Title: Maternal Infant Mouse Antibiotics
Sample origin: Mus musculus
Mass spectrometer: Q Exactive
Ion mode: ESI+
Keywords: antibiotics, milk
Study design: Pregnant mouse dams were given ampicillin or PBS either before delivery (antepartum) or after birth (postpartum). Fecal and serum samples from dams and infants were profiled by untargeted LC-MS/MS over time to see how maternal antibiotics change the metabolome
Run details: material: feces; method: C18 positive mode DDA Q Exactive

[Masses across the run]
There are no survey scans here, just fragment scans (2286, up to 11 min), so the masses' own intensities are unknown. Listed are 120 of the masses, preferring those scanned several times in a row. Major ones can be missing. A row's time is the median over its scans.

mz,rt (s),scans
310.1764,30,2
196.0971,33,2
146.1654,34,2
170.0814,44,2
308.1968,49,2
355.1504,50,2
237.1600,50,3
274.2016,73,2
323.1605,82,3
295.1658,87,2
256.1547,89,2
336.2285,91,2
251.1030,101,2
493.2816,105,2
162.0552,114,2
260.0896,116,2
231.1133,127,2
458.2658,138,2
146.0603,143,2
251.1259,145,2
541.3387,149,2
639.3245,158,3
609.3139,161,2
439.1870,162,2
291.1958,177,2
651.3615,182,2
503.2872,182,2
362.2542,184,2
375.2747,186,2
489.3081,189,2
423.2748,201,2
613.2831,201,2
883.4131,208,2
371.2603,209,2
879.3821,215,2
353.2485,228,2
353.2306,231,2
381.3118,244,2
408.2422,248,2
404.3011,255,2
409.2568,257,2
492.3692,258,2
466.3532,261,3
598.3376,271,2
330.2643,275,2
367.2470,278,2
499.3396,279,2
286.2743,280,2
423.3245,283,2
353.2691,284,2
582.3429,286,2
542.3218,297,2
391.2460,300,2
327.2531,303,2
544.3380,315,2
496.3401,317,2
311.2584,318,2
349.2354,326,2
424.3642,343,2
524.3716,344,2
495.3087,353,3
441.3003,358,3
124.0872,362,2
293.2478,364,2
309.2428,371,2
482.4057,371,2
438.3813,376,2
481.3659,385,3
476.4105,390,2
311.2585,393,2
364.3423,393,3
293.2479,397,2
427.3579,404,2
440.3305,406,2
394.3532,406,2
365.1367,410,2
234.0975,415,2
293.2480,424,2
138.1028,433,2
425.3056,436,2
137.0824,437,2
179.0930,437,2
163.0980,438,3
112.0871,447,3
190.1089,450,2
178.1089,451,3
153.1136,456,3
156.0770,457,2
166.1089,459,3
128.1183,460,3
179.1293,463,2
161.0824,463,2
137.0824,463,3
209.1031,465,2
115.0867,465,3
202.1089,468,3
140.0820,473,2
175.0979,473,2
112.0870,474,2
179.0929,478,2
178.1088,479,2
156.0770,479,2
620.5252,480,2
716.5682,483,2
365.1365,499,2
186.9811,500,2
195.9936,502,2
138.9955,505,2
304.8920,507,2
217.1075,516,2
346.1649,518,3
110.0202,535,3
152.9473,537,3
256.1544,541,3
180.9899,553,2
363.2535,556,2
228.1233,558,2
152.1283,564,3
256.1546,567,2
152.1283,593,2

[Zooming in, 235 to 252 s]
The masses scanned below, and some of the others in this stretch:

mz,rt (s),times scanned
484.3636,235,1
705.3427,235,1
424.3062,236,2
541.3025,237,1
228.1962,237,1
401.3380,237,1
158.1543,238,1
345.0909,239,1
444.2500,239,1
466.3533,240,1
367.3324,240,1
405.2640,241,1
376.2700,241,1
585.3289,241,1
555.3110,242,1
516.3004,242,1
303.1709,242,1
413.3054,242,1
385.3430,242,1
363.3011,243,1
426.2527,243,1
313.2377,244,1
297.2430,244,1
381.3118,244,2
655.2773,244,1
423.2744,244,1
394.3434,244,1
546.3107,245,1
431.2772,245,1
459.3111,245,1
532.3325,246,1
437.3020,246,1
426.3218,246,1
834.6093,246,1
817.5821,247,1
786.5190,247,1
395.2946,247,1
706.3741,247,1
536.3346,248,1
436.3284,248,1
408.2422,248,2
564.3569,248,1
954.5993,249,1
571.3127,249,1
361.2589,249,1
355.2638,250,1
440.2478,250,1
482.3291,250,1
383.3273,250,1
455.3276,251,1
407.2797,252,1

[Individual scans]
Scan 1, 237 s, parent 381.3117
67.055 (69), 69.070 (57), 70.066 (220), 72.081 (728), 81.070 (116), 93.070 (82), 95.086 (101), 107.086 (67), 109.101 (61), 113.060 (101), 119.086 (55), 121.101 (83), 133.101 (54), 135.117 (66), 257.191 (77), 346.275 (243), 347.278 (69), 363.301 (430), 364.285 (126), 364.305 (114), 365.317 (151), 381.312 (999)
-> Ion formula C22H41N2O3+; adduct and structure open. (p = 0.92).
Peak assignments: 67.055: C5H7+; 69.070: C5H9+; 70.066: C4H8N+; 72.081: C4H10N+; 81.070: C6H9+; 93.070: C7H9+; 95.086: C7H11+; 107.086: C8H11+; 109.101: C8H13+; 113.060: C6H9O2+; 119.086: C9H11+; 133.101: C10H13+; 135.117: C10H15+; 346.275: C22H36NO2+ (H2O + NH3 lost); 363.301: C22H39N2O2+ (H2O lost); 364.285: C22H38NO3+ (NH3 lost); 381.312: C22H41N2O3+ (precursor)

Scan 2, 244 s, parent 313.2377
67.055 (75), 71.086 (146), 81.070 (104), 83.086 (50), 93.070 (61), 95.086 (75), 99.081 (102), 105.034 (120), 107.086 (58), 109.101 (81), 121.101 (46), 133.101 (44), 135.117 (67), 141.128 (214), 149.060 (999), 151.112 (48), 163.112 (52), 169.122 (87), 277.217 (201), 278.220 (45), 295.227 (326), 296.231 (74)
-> C18H33O4+; most likely C18H32O4 as [M+H]+. No structure assigned. (p = 0.76).
Peak assignments: 67.055: C5H7+; 71.086: C5H11+; 81.070: C6H9+; 83.086: C6H11+; 93.070: C7H9+; 95.086: C7H11+; 99.081: C6H11O+; 105.034: C7H5O+; 107.086: C8H11+; 109.101: C8H13+; 133.101: C10H13+; 135.117: C10H15+; 141.128: C9H17O+; 149.060: C9H9O2+; 151.112: C10H15O+; 163.112: C11H15O+; 169.122: C10H17O2+; 277.217: C18H29O2+ (2 H2O lost); 295.227: C18H31O3+ (H2O lost)

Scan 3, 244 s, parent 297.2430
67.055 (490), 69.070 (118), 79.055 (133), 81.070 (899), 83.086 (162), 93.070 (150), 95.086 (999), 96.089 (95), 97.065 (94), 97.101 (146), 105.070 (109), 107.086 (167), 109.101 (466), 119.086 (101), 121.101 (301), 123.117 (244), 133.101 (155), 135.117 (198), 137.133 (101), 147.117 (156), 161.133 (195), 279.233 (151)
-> Tentatively the lipid FA 18:1;O2 (C18H34O4, [M+H-H2O]+). (p = 0.55).
Peak assignments: 67.055: C5H7+; 69.070: C5H9+; 79.055: C6H7+; 81.070: C6H9+; 83.086: C6H11+; 93.070: C7H9+; 95.086: C7H11+; 97.065: C6H9O+; 97.101: C7H13+; 105.070: C8H9+; 107.086: C8H11+; 109.101: C8H13+; 119.086: C9H11+; 123.117: C9H15+; 133.101: C10H13+; 135.117: C10H15+; 137.133: C10H17+; 147.117: C11H15+; 161.133: C12H17+; 279.233: C18H31O2+ (H2O lost)

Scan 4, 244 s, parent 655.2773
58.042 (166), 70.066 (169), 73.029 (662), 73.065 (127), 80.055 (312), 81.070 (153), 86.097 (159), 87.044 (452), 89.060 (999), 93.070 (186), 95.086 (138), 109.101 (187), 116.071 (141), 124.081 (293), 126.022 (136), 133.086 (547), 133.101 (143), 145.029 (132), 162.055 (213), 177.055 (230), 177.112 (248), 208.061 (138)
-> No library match. Tentative formulas, best first: C23H47N2O19+ 0.18; C36H39N4O8+ 0.16. Small ions: 133.101 C10H13+, 133.086 C6H13O3+, 116.071 C5H10NO2+, 109.101 C8H13+, 95.086 C7H11+, 93.070 C7H9+, 89.060 C4H9O2+, 87.044 C4H7O2+, 86.097 C5H12N+, 81.070 C6H9+, 73.065 C4H9O+, 73.029 C3H5O2+, 70.066 C4H8N+. Possible markers: 133.086 (polyethylene glycol unit), 89.060 (polyethylene glycol unit), 86.097 (leucine or isoleucine immonium).

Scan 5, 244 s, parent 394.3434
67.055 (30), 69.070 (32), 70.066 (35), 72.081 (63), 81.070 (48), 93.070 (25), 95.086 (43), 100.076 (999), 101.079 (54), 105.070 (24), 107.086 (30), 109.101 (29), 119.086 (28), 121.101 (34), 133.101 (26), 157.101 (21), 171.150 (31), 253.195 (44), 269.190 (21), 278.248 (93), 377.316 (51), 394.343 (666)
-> C23H44N3O2+; most likely C23H43N3O2 as [M+H]+. No structure assigned. (p = 0.92).
Possible structures for C23H43N3O2 [M+H]+ (probability): CCCCCC=CCC=CCCCC(=O)NCCCCNCCCNC(C)=O (in silico): 15%; other: 85%
Peak assignments: 72.081: C4H10N+; 81.070: C6H9+; 95.086: C7H11+; 100.076: C5H10NO+; 278.248: C18H32NO+; 377.316: C23H41N2O2+ (NH3 lost); 394.343: C23H44N3O2+ (precursor)

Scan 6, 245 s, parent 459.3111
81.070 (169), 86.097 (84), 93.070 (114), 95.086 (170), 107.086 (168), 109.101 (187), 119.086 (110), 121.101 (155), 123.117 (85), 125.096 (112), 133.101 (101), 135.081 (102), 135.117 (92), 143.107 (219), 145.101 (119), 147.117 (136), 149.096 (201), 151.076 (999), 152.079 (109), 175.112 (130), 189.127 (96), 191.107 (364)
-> Ion formula C28H43O5+; adduct and structure open. (p = 0.98).
Peak assignments: 81.070: C6H9+; 93.070: C7H9+; 95.086: C7H11+; 107.086: C8H11+; 109.101: C8H13+; 119.086: C9H11+; 123.117: C9H15+; 125.096: C8H13O+; 133.101: C10H13+; 135.081: C9H11O+; 135.117: C10H15+; 143.107: C8H15O2+; 145.101: C11H13+; 147.117: C11H15+; 149.096: C10H13O+; 151.076: C9H11O2+; 175.112: C12H15O+; 189.127: C13H17O+; 191.107: C12H15O2+

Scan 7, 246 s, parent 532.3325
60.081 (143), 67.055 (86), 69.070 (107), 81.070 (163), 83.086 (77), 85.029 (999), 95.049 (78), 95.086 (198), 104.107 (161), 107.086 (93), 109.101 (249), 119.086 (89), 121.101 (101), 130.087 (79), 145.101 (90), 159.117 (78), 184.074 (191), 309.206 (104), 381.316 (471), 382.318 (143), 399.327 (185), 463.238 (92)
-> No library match. Formula: undetermined. Small ions: 159.117 C12H15+, 145.101 C11H13+, 130.087 C6H12NO2+, 119.086 C9H11+, 109.101 C8H13+, 107.086 C8H11+, 104.107 C5H14NO+, 95.086 C7H11+, 95.049 C6H7O+, 85.029 C4H5O2+, 83.086 C6H11+, 81.070 C6H9+, 69.070 C5H9+, 67.055 C5H7+, 60.081 C3H10N+. Possible markers: 104.107 (choline), 85.029 (the acylcarnitine marker).

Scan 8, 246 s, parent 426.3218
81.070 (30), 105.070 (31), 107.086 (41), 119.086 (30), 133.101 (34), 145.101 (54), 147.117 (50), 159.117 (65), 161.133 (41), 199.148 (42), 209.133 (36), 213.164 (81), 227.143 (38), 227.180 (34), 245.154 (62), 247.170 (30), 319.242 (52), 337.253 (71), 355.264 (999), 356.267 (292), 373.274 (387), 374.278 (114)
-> cholic acid, C24H40O5, [M+NH4]+, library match (level 2). SMILES C12(C)C(O)CC3C(C(O)CC4CC(O)CCC43C)C1CCC2C(C)CCC(=O)O.
Peak assignments: 81.070: C6H9+; 105.070: C8H9+; 107.086: C8H11+; 119.086: C9H11+; 133.101: C10H13+; 145.101: C11H13+; 147.117: C11H15+; 159.117: C12H15+; 161.133: C12H17+; 199.148: C15H19+; 209.133: C16H17+; 213.164: C16H21+; 227.143: C16H19O+; 227.180: C17H23+; 337.253: C24H33O+; 355.264: C24H35O2+; 373.274: C24H37O3+ (2 H2O + NH3 lost)

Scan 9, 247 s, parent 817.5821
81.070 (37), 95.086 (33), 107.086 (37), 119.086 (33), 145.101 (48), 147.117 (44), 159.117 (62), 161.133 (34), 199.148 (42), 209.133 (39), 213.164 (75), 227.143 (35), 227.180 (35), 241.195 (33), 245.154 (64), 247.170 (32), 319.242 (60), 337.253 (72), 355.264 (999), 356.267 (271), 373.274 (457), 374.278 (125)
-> Appears at about the same time as scan 8, and the two masses fit one molecule, C24H40O5, as [M+NH4]+ there and [2M+H]+ here. The ion is then C48H81O10+.
Peak assignments: 145.101: C11H13+; 147.117: C11H15+; 159.117: C12H15+; 199.148: C15H19+; 213.164: C16H21+; 245.154: C16H21O2+; 319.242: C24H31+; 337.253: C24H33O+; 355.264: C24H35O2+; 373.274: C24H37O3+

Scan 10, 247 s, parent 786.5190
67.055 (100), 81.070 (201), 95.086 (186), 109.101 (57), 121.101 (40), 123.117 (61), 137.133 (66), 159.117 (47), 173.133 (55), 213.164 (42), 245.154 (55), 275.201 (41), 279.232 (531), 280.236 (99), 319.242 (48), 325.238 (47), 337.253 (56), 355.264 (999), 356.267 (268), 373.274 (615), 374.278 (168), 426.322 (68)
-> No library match. Formula: undetermined. Small ions: 173.133 C13H17+, 137.133 C10H17+, 123.117 C9H15+, 109.101 C8H13+, 95.086 C7H11+, 81.070 C6H9+, 67.055 C5H7+.

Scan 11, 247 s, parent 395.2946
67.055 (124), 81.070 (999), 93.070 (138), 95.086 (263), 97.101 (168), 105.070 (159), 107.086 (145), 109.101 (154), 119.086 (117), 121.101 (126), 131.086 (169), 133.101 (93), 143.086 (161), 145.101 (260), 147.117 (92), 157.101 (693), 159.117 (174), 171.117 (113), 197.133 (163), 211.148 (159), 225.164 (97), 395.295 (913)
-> Ion formula C27H39O2+; adduct and structure open. (p = 1.00). Class: Steroids and steroid derivatives.
Peak assignments: 67.055: C5H7+; 81.070: C6H9+; 93.070: C7H9+; 95.086: C7H11+; 97.101: C7H13+; 105.070: C8H9+; 107.086: C8H11+; 109.101: C8H13+; 119.086: C9H11+; 131.086: C10H11+; 133.101: C10H13+; 143.086: C11H11+; 145.101: C11H13+; 147.117: C11H15+; 157.101: C12H13+; 159.117: C12H15+; 171.117: C13H15+; 197.133: C15H17+; 211.148: C16H19+; 225.164: C17H21+; 395.295: C27H39O2+ (precursor)

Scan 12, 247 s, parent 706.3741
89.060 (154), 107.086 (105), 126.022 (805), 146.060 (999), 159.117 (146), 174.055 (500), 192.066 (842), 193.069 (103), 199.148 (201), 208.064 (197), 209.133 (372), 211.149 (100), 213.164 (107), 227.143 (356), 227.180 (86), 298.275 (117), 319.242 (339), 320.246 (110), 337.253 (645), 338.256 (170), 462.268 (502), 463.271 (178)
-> Tentative composition C36H56N3O9S+. (p = 0.56).
Peak assignments: 107.086: C8H11+; 126.022: C2H8NO3S+; 146.060: C9H8NO+; 159.117: C12H15+; 174.055: C10H8NO2+; 192.066: C10H10NO3+; 199.148: C15H19+; 208.064: C7H14NO4S+; 211.149: C16H19+; 213.164: C16H21+; 227.143: C16H19O+; 227.180: C17H23+; 298.275: C18H36NO2+; 462.268: C26H40NO4S+

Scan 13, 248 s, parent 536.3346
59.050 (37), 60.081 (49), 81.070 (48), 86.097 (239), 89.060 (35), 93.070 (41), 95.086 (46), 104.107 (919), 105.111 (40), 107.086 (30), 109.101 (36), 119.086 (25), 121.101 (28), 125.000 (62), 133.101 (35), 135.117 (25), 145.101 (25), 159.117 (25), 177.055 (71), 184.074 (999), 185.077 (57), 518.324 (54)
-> Tentatively the lipid LPC 18:2;O (C26H50NO8P, [M+H]+). (p = 0.78).
Peak assignments: 60.081: C3H10N+; 81.070: C6H9+; 86.097: C5H12N+; 93.070: C7H9+; 95.086: C7H11+; 104.107: C5H14NO+; 125.000: C2H6O4P+; 177.055: C10H9O3+; 184.074: C5H15NO4P+; 518.324: C26H49NO7P+ (H2O lost)

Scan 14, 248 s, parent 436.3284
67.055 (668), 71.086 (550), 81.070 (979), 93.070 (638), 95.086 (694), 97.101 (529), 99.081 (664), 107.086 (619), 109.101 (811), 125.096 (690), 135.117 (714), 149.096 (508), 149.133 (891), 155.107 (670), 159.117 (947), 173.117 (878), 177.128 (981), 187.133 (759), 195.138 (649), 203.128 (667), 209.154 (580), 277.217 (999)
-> C22H46NO7+; most likely C22H42O7 as [M+NH4]+. No structure assigned. (p = 0.85).
Peak assignments: 67.055: C5H7+; 71.086: C5H11+; 81.070: C6H9+; 93.070: C7H9+; 95.086: C7H11+; 97.101: C7H13+; 99.081: C6H11O+; 107.086: C8H11+; 109.101: C8H13+; 125.096: C8H13O+; 135.117: C10H15+; 149.096: C10H13O+; 149.133: C11H17+; 155.107: C9H15O2+; 159.117: C12H15+; 173.117: C9H17O3+; 177.128: C12H17O+; 187.133: C10H19O3+; 195.138: C12H19O2+; 203.128: C10H19O4+; 209.154: C13H21O2+

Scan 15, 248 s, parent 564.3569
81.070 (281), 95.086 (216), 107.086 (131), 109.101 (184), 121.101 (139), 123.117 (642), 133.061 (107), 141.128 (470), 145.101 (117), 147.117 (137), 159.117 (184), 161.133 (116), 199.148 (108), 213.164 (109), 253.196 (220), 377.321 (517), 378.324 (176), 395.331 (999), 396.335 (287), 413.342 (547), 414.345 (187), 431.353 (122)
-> C28H54NO8S+; most likely C28H50O8S as [M+NH4]+. No structure assigned. (p = 0.85). Class: Steroids and steroid derivatives.
Possible structures for C28H50O8S [M+NH4]+ (probability): CC(CCC(C)(O)C(C)(C)OS(=O)(=O)O)C1CCC2C3C(O)CC4CC(O)CCC4(C)C3CC(O)C12C (in silico): 13%; other: 87%
Peak assignments: 81.070: C6H9+; 95.086: C7H11+; 107.086: C8H11+; 109.101: C8H13+; 123.117: C9H15+; 141.128: C9H17O+; 145.101: C11H13+; 147.117: C11H15+; 159.117: C12H15+; 161.133: C12H17+; 199.148: C15H19+; 213.164: C16H21+; 253.196: C19H25+

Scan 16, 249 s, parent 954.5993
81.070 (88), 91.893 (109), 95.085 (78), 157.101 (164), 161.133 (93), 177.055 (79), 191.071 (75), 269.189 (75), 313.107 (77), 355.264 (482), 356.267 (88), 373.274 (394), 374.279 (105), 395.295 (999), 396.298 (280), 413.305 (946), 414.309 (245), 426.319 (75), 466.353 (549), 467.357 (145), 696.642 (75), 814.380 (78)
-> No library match. Formula: undetermined. Small ions: 161.133 C12H17+, 157.101 C12H13+, 95.085 C7H11+, 81.070 C6H9+.

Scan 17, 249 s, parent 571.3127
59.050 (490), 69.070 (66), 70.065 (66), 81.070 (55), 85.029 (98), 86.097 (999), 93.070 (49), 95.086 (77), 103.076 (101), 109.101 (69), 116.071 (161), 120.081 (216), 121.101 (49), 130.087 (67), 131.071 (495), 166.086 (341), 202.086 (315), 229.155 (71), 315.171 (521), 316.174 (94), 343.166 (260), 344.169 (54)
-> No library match. Tentative formulas, best first: C30H43N4O7+ 0.19. Small ions: 166.086 C9H12NO2+, 131.071 C6H11O3+, 130.087 C6H12NO2+, 120.081 C8H10N+, 116.071 C5H10NO2+, 109.101 C8H13+, 103.076 C5H11O2+, 95.086 C7H11+, 86.097 C5H12N+, 85.029 C4H5O2+, 81.070 C6H9+, 70.065 C4H8N+, 69.070 C5H9+, 59.050 C3H7O+. Possible markers: 120.081 (phenylalanine immonium), 86.097 (leucine or isoleucine immonium).

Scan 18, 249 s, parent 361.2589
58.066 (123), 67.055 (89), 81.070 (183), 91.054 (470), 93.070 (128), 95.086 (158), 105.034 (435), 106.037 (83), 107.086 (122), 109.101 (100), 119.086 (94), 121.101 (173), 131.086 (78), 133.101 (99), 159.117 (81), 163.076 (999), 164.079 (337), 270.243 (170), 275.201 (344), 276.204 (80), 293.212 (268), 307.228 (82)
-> Tentatively the lipid FA 18:1;O4 methyl ester (C19H36O6, [M+H]+). (p = 0.55).
Peak assignments: 67.055: C5H7+; 81.070: C6H9+; 91.054: C7H7+; 93.070: C7H9+; 95.086: C7H11+; 105.034: C7H5O+; 107.086: C8H11+; 109.101: C8H13+; 119.086: C9H11+; 131.086: C10H11+; 133.101: C10H13+; 159.117: C12H15+; 163.076: C10H11O2+; 275.201: C18H27O2+; 293.212: C18H29O3+; 307.228: C19H31O3+ (3 H2O lost)

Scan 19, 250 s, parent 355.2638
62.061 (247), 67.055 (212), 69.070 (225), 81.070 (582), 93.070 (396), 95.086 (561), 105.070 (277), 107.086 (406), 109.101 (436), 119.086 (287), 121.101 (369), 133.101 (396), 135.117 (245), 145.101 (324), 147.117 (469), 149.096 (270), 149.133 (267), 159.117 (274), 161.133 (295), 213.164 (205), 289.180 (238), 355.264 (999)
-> Ion formula C24H35O2+; adduct and structure open. (p = 0.98). Class: Steroids and steroid derivatives.
Possible structures for C24H38O4 [M+H-2H2O]+ (probability): CC(CCC(=O)O)C1CCC2C3CC(=O)C4CC(O)CCC4(C)C3CCC12C: 6%; 3alpha,12beta-Dihydroxy-5beta-chol-9(11)-en-24-oic Acid, CC(CCC(=O)O)C1CCC2C3CCC4CC(O)CCC4(C)C3=CC(O)C12C: 4%; CC(CCC(=O)O)C1CCC2C3C(O)CC4CC(O)=CCC4(C)C3CCC12C: 3%; other: 87%
Peak assignments: 67.055: C5H7+; 69.070: C5H9+; 81.070: C6H9+; 93.070: C7H9+; 95.086: C7H11+; 105.070: C8H9+; 107.086: C8H11+; 109.101: C8H13+; 119.086: C9H11+; 133.101: C10H13+; 135.117: C10H15+; 145.101: C11H13+; 147.117: C11H15+; 149.096: C10H13O+; 149.133: C11H17+; 159.117: C12H15+; 161.133: C12H17+; 213.164: C16H21+; 355.264: C24H35O2+ (precursor)

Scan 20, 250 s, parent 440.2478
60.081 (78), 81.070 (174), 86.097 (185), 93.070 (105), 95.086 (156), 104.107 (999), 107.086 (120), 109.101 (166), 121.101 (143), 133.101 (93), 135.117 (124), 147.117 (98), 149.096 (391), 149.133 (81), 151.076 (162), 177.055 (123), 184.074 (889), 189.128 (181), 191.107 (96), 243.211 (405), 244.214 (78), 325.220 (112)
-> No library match. Tentative formulas, best first: C23H38NO5S+ 0.56. If C23H38NO5S+: fragment formulas: 325.220 C19H33O2S+, 243.211 C18H27+, 191.107 C12H15O2+, 189.128 C13H17O+, 177.055 C10H9O3+, 151.076 C9H11O2+, 149.133 C11H17+, 149.096 C10H13O+, 147.117 C11H15+, 135.117 C10H15+, 133.101 C10H13+, 109.101 C8H13+, 107.086 C8H11+, 104.107 C5H14NO+, 95.086 C7H11+, 93.070 C7H9+, 86.097 C5H12N+, 81.070 C6H9+, 60.081 C3H10N+.

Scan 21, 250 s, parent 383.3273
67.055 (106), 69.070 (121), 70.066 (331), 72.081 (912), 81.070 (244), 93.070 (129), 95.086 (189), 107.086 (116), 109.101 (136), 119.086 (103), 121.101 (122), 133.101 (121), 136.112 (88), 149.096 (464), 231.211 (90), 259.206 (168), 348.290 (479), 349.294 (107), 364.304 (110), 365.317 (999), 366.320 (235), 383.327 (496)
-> C22H43N2O3+; most likely C22H42N2O3 as [M+H]+. No structure assigned. (p = 0.94).
Peak assignments: 67.055: C5H7+; 69.070: C5H9+; 70.066: C4H8N+; 72.081: C4H10N+; 81.070: C6H9+; 93.070: C7H9+; 95.086: C7H11+; 107.086: C8H11+; 109.101: C8H13+; 119.086: C9H11+; 133.101: C10H13+; 136.112: C9H14N+; 149.096: C10H13O+; 348.290: C22H38NO2+ (H2O + NH3 lost); 365.317: C22H41N2O2+ (H2O lost); 383.327: C22H43N2O3+ (precursor)

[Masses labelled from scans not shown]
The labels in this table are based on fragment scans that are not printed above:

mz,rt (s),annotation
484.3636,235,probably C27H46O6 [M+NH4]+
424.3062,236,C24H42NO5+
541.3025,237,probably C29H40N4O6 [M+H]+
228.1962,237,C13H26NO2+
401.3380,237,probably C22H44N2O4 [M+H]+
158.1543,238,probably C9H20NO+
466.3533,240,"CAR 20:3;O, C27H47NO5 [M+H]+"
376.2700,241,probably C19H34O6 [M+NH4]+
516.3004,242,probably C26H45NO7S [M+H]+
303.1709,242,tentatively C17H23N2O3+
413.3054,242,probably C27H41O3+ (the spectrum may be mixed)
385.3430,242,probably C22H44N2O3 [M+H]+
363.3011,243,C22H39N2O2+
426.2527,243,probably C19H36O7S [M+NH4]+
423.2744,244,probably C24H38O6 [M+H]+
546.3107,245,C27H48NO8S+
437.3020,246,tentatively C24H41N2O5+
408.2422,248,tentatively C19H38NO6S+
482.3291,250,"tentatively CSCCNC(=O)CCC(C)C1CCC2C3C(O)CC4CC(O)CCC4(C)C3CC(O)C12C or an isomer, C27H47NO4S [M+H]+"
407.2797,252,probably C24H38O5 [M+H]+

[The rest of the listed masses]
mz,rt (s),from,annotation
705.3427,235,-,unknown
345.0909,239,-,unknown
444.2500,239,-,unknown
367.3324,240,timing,probably [M+H-H2O]+ of the molecule that gives 385.3430 (C22H44N2O3)
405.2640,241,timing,probably [M+H-H2O]+ of the molecule that gives 423.2744 (C24H38O6)
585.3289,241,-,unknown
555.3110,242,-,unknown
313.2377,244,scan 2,probably C18H32O4 [M+H]+
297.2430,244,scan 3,"tentatively FA 18:1;O2, C18H34O4 [M+H-H2O]+"
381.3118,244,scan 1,C22H41N2O3+
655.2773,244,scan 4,unknown
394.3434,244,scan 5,probably C23H43N3O2 [M+H]+
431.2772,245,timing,probably [M+Na]+ of the molecule that gives 426.3218 (putatively cholic acid)
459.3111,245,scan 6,C28H43O5+
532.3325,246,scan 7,unknown
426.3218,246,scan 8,"putatively cholic acid, C24H40O5 [M+NH4]+"
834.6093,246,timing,probably [2M+NH4]+ of the molecule that gives 426.3218 (putatively cholic acid)
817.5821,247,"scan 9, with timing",probably [2M+H]+ of the molecule that gives 426.3218 (putatively cholic acid)
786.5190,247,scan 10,unknown
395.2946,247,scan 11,C27H39O2+
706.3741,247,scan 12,tentatively C36H56N3O9S+
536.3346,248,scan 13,"tentatively LPC 18:2;O, C26H50NO8P [M+H]+"
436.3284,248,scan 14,probably C22H42O7 [M+NH4]+
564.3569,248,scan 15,probably C28H50O8S [M+NH4]+
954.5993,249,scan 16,unknown
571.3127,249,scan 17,unknown
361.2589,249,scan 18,"tentatively FA 18:1;O4 methyl ester, C19H36O6 [M+H]+"
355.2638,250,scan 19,C24H35O2+
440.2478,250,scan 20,unknown
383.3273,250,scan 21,probably C22H42N2O3 [M+H]+
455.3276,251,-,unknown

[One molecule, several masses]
- At 242 s, 2 masses probably come from one molecule, C22H44N2O3: 385.3430 [M+H]+ and 367.3324 [M+H-H2O]+.
- At 244 s, 2 masses probably come from one molecule, C24H38O6: 423.2744 [M+H]+ and 405.2640 [M+H-H2O]+.
- At 246 s, 4 masses probably come from one molecule, putatively cholic acid (C24H40O5): 426.3218 [M+NH4]+, 431.2772 [M+Na]+, 817.5821 [2M+H]+ and 834.6093 [2M+NH4]+.